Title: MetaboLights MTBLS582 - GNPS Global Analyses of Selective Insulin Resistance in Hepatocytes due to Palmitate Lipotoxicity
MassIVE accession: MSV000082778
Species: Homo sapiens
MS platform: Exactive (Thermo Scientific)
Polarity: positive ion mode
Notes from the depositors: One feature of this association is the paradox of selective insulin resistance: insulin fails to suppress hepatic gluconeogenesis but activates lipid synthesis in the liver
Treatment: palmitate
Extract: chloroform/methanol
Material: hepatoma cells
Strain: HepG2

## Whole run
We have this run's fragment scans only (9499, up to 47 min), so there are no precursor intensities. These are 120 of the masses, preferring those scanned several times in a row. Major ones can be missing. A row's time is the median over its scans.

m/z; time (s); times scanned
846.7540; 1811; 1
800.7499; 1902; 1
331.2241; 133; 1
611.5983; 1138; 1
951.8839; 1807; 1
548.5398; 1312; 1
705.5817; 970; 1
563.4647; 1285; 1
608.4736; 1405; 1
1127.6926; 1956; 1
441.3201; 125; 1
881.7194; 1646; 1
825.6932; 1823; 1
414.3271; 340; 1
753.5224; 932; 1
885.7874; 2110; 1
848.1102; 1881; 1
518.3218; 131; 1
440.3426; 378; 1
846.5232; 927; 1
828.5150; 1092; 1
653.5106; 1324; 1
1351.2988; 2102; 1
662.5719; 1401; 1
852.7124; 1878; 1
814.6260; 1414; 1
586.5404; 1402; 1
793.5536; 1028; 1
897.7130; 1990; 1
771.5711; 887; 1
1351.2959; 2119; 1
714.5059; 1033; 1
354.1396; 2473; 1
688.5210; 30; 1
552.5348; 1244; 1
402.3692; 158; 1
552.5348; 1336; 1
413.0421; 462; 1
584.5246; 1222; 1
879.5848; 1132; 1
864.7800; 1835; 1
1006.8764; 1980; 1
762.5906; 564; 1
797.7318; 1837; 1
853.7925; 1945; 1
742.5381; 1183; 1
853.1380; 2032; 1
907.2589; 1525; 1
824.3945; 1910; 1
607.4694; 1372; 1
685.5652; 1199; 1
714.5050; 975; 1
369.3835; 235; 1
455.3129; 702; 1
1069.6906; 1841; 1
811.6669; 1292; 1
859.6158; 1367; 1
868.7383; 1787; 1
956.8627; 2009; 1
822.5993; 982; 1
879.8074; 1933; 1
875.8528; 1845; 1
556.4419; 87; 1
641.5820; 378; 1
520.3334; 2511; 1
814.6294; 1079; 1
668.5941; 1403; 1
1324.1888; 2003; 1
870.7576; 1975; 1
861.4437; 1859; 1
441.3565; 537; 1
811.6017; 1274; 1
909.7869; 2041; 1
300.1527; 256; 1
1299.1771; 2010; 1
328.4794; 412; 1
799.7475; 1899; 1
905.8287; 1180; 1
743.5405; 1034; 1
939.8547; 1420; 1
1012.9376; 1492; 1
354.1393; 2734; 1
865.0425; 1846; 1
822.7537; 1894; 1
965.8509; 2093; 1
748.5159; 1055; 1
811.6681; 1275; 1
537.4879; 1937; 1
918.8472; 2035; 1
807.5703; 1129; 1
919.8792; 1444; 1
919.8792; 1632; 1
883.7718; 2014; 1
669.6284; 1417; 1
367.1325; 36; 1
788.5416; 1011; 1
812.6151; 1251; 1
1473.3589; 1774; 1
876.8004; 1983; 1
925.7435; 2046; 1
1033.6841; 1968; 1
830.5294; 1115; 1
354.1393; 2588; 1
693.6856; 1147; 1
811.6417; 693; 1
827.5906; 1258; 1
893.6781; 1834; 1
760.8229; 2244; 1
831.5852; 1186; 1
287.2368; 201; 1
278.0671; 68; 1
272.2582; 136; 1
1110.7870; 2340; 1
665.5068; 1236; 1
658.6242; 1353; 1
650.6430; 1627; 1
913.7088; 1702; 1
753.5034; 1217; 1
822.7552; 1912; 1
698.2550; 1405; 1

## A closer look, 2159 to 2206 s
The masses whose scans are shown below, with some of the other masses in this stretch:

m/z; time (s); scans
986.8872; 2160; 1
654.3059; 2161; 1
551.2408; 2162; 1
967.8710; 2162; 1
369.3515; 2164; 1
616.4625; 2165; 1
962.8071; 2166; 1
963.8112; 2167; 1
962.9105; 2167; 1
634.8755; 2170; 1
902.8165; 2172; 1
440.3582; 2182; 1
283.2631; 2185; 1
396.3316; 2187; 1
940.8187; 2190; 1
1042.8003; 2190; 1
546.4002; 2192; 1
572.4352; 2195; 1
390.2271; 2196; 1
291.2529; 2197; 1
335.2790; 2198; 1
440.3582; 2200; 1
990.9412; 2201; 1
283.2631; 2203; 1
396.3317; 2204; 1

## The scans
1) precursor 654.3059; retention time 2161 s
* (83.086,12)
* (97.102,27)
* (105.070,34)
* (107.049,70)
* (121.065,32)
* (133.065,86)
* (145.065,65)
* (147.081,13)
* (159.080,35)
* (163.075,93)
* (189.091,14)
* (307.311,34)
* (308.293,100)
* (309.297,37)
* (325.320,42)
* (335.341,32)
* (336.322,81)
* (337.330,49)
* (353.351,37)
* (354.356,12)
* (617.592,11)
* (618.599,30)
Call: C39H44NO8+; most likely C39H40O8 as [M+NH4]+. No structure assigned.
Possible structures for C39H40O8 [M+NH4]+ (probability):
- c1cc(C(CC(c2ccc(OCC3CO3)cc2)c2ccc(OCC3CO3)cc2)c2ccc(OCC3CO3)cc2)ccc1OCC1CO1 (0.07)
- c1ccc(OCC2CO2)c(Cc2cccc(Cc3cccc(Cc4ccccc4OCC4CO4)c3OCC3CO3)c2OCC2CO2)c1 (0.04)
- something else (0.89)
Peak assignments:
- 83.086: C6H11+
- 97.102: C7H13+
- 105.070: C8H9+
- 107.049: C7H7O+
- 121.065: C8H9O+
- 133.065: C9H9O+
- 145.065: C10H9O+
- 147.081: C10H11O+
- 159.080: C11H11O+
- 163.075: C10H11O2+
- 189.091: C12H13O2+

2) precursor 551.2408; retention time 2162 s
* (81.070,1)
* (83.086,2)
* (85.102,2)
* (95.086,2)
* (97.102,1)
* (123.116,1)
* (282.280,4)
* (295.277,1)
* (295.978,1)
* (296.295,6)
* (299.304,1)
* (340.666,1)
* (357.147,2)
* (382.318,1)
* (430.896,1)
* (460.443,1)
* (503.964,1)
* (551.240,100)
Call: Low-mass fragments fit 97.102 C7H13+, 95.086 C7H11+, 85.102 C6H13+, 83.086 C6H11+, 81.070 C6H9+.

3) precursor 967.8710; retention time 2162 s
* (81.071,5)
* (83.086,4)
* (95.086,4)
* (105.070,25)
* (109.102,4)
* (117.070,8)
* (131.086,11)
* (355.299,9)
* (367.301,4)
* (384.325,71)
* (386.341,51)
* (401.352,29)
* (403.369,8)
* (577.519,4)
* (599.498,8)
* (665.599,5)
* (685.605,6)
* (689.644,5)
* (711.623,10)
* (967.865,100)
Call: Low-mass fragments fit 131.086 C10H11+, 117.070 C9H9+, 109.102 C8H13+, 105.070 C8H9+, 95.086 C7H11+, 83.086 C6H11+, 81.071 C6H9+.

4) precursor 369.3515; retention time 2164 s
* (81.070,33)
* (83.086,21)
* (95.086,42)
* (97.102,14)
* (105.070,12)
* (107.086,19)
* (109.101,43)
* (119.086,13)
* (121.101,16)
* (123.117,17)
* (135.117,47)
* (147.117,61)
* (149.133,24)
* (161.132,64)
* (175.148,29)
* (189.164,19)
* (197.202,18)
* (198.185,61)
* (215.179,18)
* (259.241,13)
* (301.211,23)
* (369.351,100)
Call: Low-mass fragments fit 149.133 C11H17+, 147.117 C11H15+, 135.117 C10H15+, 123.117 C9H15+, 121.101 C9H13+, 119.086 C9H11+, 109.101 C8H13+, 107.086 C8H11+, 105.070 C8H9+, 97.102 C7H13+, 95.086 C7H11+, 83.086 C6H11+, 81.070 C6H9+.

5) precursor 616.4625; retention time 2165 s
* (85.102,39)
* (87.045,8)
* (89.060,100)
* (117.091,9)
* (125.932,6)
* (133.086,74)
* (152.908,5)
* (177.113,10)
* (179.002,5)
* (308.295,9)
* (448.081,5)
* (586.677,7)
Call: [M+NH4]+ of C30H62O11; a weak lead is CCCCCCCCCCOCCOCCOCCOCCOCCOCCOCCOCCOCCOCCO or something close to it.
Possible structures for C30H62O11 [M+NH4]+ (probability):
- CCCCCCCCCCOCCOCCOCCOCCOCCOCCOCCOCCOCCOCCO (0.36)
- something else (0.64)
Peak assignments:
- 85.102: C6H13+
- 87.045: C4H7O2+
- 89.060: C4H9O2+
- 117.091: C6H13O2+
- 133.086: C6H13O3+
- 177.113: C8H17O4+
- 308.295: C20H38NO+

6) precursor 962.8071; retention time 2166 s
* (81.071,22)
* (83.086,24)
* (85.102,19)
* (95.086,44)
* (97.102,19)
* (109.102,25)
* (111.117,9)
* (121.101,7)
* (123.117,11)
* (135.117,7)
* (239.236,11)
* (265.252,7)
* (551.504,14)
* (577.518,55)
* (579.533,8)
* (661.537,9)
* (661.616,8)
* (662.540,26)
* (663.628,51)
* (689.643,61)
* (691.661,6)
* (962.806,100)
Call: Low-mass fragments fit 135.117 C10H15+, 123.117 C9H15+, 121.101 C9H13+, 111.117 C8H15+, 109.102 C8H13+, 97.102 C7H13+, 95.086 C7H11+, 85.102 C6H13+, 83.086 C6H11+, 81.071 C6H9+.

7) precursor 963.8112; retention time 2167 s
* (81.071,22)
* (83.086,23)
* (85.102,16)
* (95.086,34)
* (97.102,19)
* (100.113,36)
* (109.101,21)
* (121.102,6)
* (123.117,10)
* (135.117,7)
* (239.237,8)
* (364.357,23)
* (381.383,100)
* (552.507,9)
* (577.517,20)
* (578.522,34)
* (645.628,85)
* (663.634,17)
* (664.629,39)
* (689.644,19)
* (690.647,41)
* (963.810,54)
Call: Low-mass fragments fit 135.117 C10H15+, 123.117 C9H15+, 121.102 C9H13+, 109.101 C8H13+, 100.113 C6H14N+, 97.102 C7H13+, 95.086 C7H11+, 85.102 C6H13+, 83.086 C6H11+, 81.071 C6H9+.

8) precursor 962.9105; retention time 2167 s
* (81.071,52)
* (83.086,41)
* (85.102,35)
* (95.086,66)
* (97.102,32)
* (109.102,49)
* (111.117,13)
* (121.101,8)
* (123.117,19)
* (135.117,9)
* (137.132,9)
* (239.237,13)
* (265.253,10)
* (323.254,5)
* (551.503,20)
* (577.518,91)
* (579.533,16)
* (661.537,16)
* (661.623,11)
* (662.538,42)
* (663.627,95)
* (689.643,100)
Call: Lipid: TG 58:1 (C61H116O6, [M+NH4]+).
Peak assignments:
- 81.071: C6H9+
- 83.086: C6H11+
- 85.102: C6H13+
- 95.086: C7H11+
- 97.102: C7H13+
- 109.102: C8H13+
- 111.117: C8H15+
- 121.101: C9H13+
- 123.117: C9H15+
- 135.117: C10H15+
- 137.132: C10H17+
- 265.253: C18H33O+

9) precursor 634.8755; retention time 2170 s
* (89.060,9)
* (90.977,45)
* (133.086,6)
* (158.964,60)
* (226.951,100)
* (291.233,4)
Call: Reads as salt cluster ion.

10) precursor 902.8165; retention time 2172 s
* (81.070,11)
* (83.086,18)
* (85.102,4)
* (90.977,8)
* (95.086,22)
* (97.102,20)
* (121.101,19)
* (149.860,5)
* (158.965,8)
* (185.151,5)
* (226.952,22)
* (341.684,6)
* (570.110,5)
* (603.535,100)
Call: Level 3: TG 54:3 | C57H104O6 | [M+NH4]+. Sum composition; the individual chains are not resolved.
Peak assignments:
- 81.070: C6H9+
- 83.086: C6H11+
- 85.102: C6H13+
- 95.086: C7H11+
- 97.102: C7H13+
- 121.101: C9H13+
- 603.535: C39H71O4+

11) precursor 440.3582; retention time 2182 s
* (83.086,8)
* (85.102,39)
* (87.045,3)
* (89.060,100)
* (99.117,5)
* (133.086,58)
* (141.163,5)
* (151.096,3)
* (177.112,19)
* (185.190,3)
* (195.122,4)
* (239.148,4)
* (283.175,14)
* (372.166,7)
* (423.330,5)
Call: C22H50NO7+; most likely C22H46O7 as [M+NH4]+. No structure assigned. Class: Organooxygen compounds.
Possible structures for C22H46O7 [M+NH4]+ (probability):
- CCCCCCCCCCOCCOCCOCCOCCOCCOCCO (0.45)
- CC(C)CCCCCCCOCCOCCOCCOCCOCCOCCO (0.06)
- something else (0.49)
Peak assignments:
- 83.086: C6H11+
- 85.102: C6H13+
- 89.060: C4H9O2+
- 99.117: C7H15+
- 133.086: C6H13O3+
- 177.112: C8H17O4+

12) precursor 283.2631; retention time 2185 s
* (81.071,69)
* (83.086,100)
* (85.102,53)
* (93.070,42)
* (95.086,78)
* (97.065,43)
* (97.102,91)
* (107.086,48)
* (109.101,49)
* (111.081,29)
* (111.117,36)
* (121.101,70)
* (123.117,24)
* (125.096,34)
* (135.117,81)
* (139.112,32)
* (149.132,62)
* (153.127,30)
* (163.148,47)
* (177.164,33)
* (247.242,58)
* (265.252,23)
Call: Composition C18H35O2+; not identified further.
Peak assignments:
- 81.071: C6H9+
- 83.086: C6H11+
- 85.102: C6H13+
- 93.070: C7H9+
- 95.086: C7H11+
- 97.065: C6H9O+
- 97.102: C7H13+
- 107.086: C8H11+
- 109.101: C8H13+
- 111.081: C7H11O+
- 111.117: C8H15+
- 121.101: C9H13+
- 123.117: C9H15+
- 125.096: C8H13O+
- 135.117: C10H15+
- 139.112: C9H15O+
- 149.132: C11H17+
- 153.127: C10H17O+

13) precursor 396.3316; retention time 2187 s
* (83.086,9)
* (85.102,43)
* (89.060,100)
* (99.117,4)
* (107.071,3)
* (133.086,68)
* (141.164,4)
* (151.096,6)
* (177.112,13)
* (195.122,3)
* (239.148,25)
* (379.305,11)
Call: C20H46NO6+; most likely C20H42O6 as [M+NH4]+. No structure assigned. Class: Organooxygen compounds.
Possible structures for C20H42O6 [M+NH4]+ (probability):
- 2-[2-[2-[2-(2-decoxyethoxy)ethoxy]ethoxy]ethoxy]ethanol, CCCCCCCCCCOCCOCCOCCOCCOCCO (0.52)
- CCCCC(C)CCCCOCCOCCOCCOCCOCCO (0.06)
- CCCCCCC(C)CCOCCOCCOCCOCCOCCO (0.05)
- CC(C)CCCCCCCOCCOCCOCCOCCOCCO (0.04)
- CCCCCC(C)CCCOCCOCCOCCOCCOCCO (0.04)
- something else (0.29)
Peak assignments:
- 83.086: C6H11+
- 85.102: C6H13+
- 89.060: C4H9O2+
- 133.086: C6H13O3+
- 141.164: C10H21+
- 151.096: C6H15O4+
- 177.112: C8H17O4+

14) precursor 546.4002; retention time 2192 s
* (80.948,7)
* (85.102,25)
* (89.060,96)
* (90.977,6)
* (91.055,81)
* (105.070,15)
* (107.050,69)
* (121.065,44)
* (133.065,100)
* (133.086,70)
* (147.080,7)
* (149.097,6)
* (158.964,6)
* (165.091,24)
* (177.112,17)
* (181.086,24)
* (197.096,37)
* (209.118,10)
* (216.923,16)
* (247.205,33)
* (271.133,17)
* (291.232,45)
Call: C29H56NO8+; most likely C29H52O8 as [M+NH4]+. No structure assigned. Class: Phenol ethers.
Possible structures for C29H52O8 [M+NH4]+ (probability):
- CCCCCCCCCc1ccc(OCCOCCOCCOCCOCCOCCOCCO)cc1 (0.45)
- CCCCCCCCCc1ccccc1OCCOCCOCCOCCOCCOCCOCCO (0.21)
- something else (0.34)
Peak assignments:
- 85.102: C6H13+
- 91.055: C7H7+
- 105.070: C8H9+
- 107.050: C7H7O+
- 121.065: C8H9O+
- 133.065: C9H9O+
- 147.080: C10H11O+
- 149.097: C10H13O+
- 165.091: C10H13O2+
- 181.086: C10H13O3+
- 197.096: C14H13O+
- 209.118: C12H17O3+
- 271.133: C17H19O3+

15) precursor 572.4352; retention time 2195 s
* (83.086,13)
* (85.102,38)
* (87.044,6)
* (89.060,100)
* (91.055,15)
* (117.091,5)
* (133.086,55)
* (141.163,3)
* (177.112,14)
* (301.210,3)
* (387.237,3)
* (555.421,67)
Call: C28H62NO10+; most likely C28H58O10 as [M+NH4]+. No structure assigned. Class: Organooxygen compounds.
Possible structures for C28H58O10 [M+NH4]+ (probability):
- CCCCCCCCCCOCCOCCOCCOCCOCCOCCOCCOCCOCCO (0.30)
- CC(C)CCCCCCCOCCOCCOCCOCCOCCOCCOCCOCCOCCO (0.05)
- something else (0.65)
Peak assignments:
- 83.086: C6H11+
- 85.102: C6H13+
- 87.044: C4H7O2+
- 89.060: C4H9O2+
- 91.055: C7H7+
- 117.091: C6H13O2+
- 133.086: C6H13O3+

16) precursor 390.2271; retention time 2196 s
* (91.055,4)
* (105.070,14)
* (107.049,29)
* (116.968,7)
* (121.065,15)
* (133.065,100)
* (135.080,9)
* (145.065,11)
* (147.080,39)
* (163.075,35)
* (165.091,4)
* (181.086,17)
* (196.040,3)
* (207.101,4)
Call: Composition C22H32NO5+; not identified further.
Peak assignments:
- 105.070: C8H9+
- 107.049: C7H7O+
- 121.065: C8H9O+
- 133.065: C9H9O+
- 135.080: C9H11O+
- 145.065: C10H9O+
- 147.080: C10H11O+
- 163.075: C10H11O2+
- 181.086: C10H13O3+
- 207.101: C12H15O3+

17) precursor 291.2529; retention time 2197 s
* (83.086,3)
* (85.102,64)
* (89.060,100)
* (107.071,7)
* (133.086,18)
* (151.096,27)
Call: C16H35O4+; most likely C16H34O4 as [M+H]+. No structure assigned. Class: Organooxygen compounds.
Peak assignments:
- 85.102: C6H13+
- 107.071: C4H11O3+
- 151.096: C6H15O4+

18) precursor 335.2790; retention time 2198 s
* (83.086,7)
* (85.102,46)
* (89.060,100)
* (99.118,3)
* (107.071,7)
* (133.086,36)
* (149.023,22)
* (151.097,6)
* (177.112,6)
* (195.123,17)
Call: C18H39O5+; most likely C18H38O5 as [M+H]+. No structure assigned. Class: Organooxygen compounds.
Peak assignments:
- 83.086: C6H11+
- 85.102: C6H13+
- 107.071: C4H11O3+
- 151.097: C6H15O4+
- 195.123: C8H19O5+

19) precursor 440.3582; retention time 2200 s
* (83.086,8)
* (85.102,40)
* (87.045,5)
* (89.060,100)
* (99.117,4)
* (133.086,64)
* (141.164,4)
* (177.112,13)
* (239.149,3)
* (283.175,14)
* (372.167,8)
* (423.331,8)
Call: C22H50NO7+; most likely C22H46O7 as [M+NH4]+. No structure assigned. Class: Organooxygen compounds.
Possible structures for C22H46O7 [M+NH4]+ (probability):
- CCCCCCCCCCOCCOCCOCCOCCOCCOCCO (0.45)
- CC(C)CCCCCCCOCCOCCOCCOCCOCCOCCO (0.06)
- something else (0.49)
Peak assignments:
- 83.086: C6H11+
- 85.102: C6H13+
- 87.045: C4H7O2+
- 89.060: C4H9O2+
- 99.117: C7H15+
- 133.086: C6H13O3+
- 177.112: C8H17O4+
- 283.175: C12H27O7+

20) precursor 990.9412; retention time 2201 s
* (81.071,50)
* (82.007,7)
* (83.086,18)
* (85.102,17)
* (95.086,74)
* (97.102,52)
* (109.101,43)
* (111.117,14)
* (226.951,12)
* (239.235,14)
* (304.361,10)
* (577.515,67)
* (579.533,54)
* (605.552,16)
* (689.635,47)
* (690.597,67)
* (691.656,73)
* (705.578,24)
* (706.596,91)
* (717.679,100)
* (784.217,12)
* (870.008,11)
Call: Composition C63H124NO6+; not identified further. Class: Glycerolipids.
Peak assignments:
- 81.071: C6H9+
- 83.086: C6H11+
- 85.102: C6H13+
- 95.086: C7H11+
- 97.102: C7H13+
- 109.101: C8H13+
- 111.117: C8H15+
- 605.552: C39H73O4+
- 689.635: C44H83NO4+•
- 717.679: C47H89O4+

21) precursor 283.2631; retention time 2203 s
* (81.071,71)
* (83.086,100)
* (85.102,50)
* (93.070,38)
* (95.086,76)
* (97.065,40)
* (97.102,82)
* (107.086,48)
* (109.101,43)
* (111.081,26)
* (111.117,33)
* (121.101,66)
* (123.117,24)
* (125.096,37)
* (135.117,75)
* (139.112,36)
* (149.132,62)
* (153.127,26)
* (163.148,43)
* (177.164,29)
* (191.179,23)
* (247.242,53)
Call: Composition C18H35O2+; not identified further.
Peak assignments:
- 81.071: C6H9+
- 83.086: C6H11+
- 85.102: C6H13+
- 93.070: C7H9+
- 95.086: C7H11+
- 97.065: C6H9O+
- 97.102: C7H13+
- 107.086: C8H11+
- 109.101: C8H13+
- 111.081: C7H11O+
- 111.117: C8H15+
- 121.101: C9H13+
- 123.117: C9H15+
- 125.096: C8H13O+
- 135.117: C10H15+
- 139.112: C9H15O+
- 149.132: C11H17+
- 153.127: C10H17O+

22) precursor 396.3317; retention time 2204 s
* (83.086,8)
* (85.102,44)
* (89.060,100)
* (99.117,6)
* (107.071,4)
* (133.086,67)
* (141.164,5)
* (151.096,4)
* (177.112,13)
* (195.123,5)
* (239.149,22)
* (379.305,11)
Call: C20H46NO6+; most likely C20H42O6 as [M+NH4]+. No structure assigned. Class: Organooxygen compounds.
Possible structures for C20H42O6 [M+NH4]+ (probability):
- 2-[2-[2-[2-(2-decoxyethoxy)ethoxy]ethoxy]ethoxy]ethanol, CCCCCCCCCCOCCOCCOCCOCCOCCO (0.52)
- CCCCC(C)CCCCOCCOCCOCCOCCOCCO (0.06)
- CCCCCCC(C)CCOCCOCCOCCOCCOCCO (0.05)
- CC(C)CCCCCCCOCCOCCOCCOCCOCCO (0.04)
- CCCCCC(C)CCCOCCOCCOCCOCCOCCO (0.04)
- something else (0.29)
Peak assignments:
- 83.086: C6H11+
- 85.102: C6H13+
- 89.060: C4H9O2+
- 99.117: C7H15+
- 133.086: C6H13O3+
- 141.164: C10H21+
- 151.096: C6H15O4+
- 177.112: C8H17O4+
- 195.123: C8H19O5+

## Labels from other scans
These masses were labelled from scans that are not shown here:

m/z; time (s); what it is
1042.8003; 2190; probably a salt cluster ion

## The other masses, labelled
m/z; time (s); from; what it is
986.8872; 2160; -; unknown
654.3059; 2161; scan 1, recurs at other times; probably C39H40O8 [M+NH4]+ (perhaps background, or a peak's tail)
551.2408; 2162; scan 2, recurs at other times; unknown (perhaps background, or a peak's tail)
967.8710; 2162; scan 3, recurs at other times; unknown (perhaps background, or a peak's tail)
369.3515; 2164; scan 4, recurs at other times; unknown (perhaps background, or a peak's tail)
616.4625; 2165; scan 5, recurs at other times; tentatively CCCCCCCCCCOCCOCCOCCOCCOCCOCCOCCOCCOCCOCCO or an isomer, C30H62O11 [M+NH4]+, usually a lab contaminant (perhaps background, or a peak's tail)
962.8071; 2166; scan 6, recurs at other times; unknown (perhaps background, or a peak's tail)
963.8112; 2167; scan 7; unknown
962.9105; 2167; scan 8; TG 58:1, C61H116O6 [M+NH4]+
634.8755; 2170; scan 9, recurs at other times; probably a salt cluster ion (perhaps background, or a peak's tail)
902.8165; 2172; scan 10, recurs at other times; TG 54:3, C57H104O6 [M+NH4]+ (perhaps background, or a peak's tail)
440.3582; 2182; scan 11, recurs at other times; probably C22H46O7 [M+NH4]+ (perhaps background, or a peak's tail)
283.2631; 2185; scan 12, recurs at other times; C18H35O2+ (perhaps background, or a peak's tail)
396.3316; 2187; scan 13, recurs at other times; probably C20H42O6 [M+NH4]+ (perhaps background, or a peak's tail)
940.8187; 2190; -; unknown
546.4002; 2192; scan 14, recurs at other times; probably C29H52O8 [M+NH4]+ (perhaps background, or a peak's tail)
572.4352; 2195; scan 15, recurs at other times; probably C28H58O10 [M+NH4]+ (perhaps background, or a peak's tail)
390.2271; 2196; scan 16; C22H32NO5+
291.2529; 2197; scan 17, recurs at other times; probably C16H34O4 [M+H]+ (perhaps background, or a peak's tail)
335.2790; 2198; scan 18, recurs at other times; probably C18H38O5 [M+H]+ (perhaps background, or a peak's tail)
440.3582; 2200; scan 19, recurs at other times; probably C22H46O7 [M+NH4]+ (perhaps background, or a peak's tail)
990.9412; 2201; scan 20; C63H124NO6+
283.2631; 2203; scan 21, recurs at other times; C18H35O2+ (perhaps background, or a peak's tail)
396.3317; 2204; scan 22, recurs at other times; probably C20H42O6 [M+NH4]+ (perhaps background, or a peak's tail)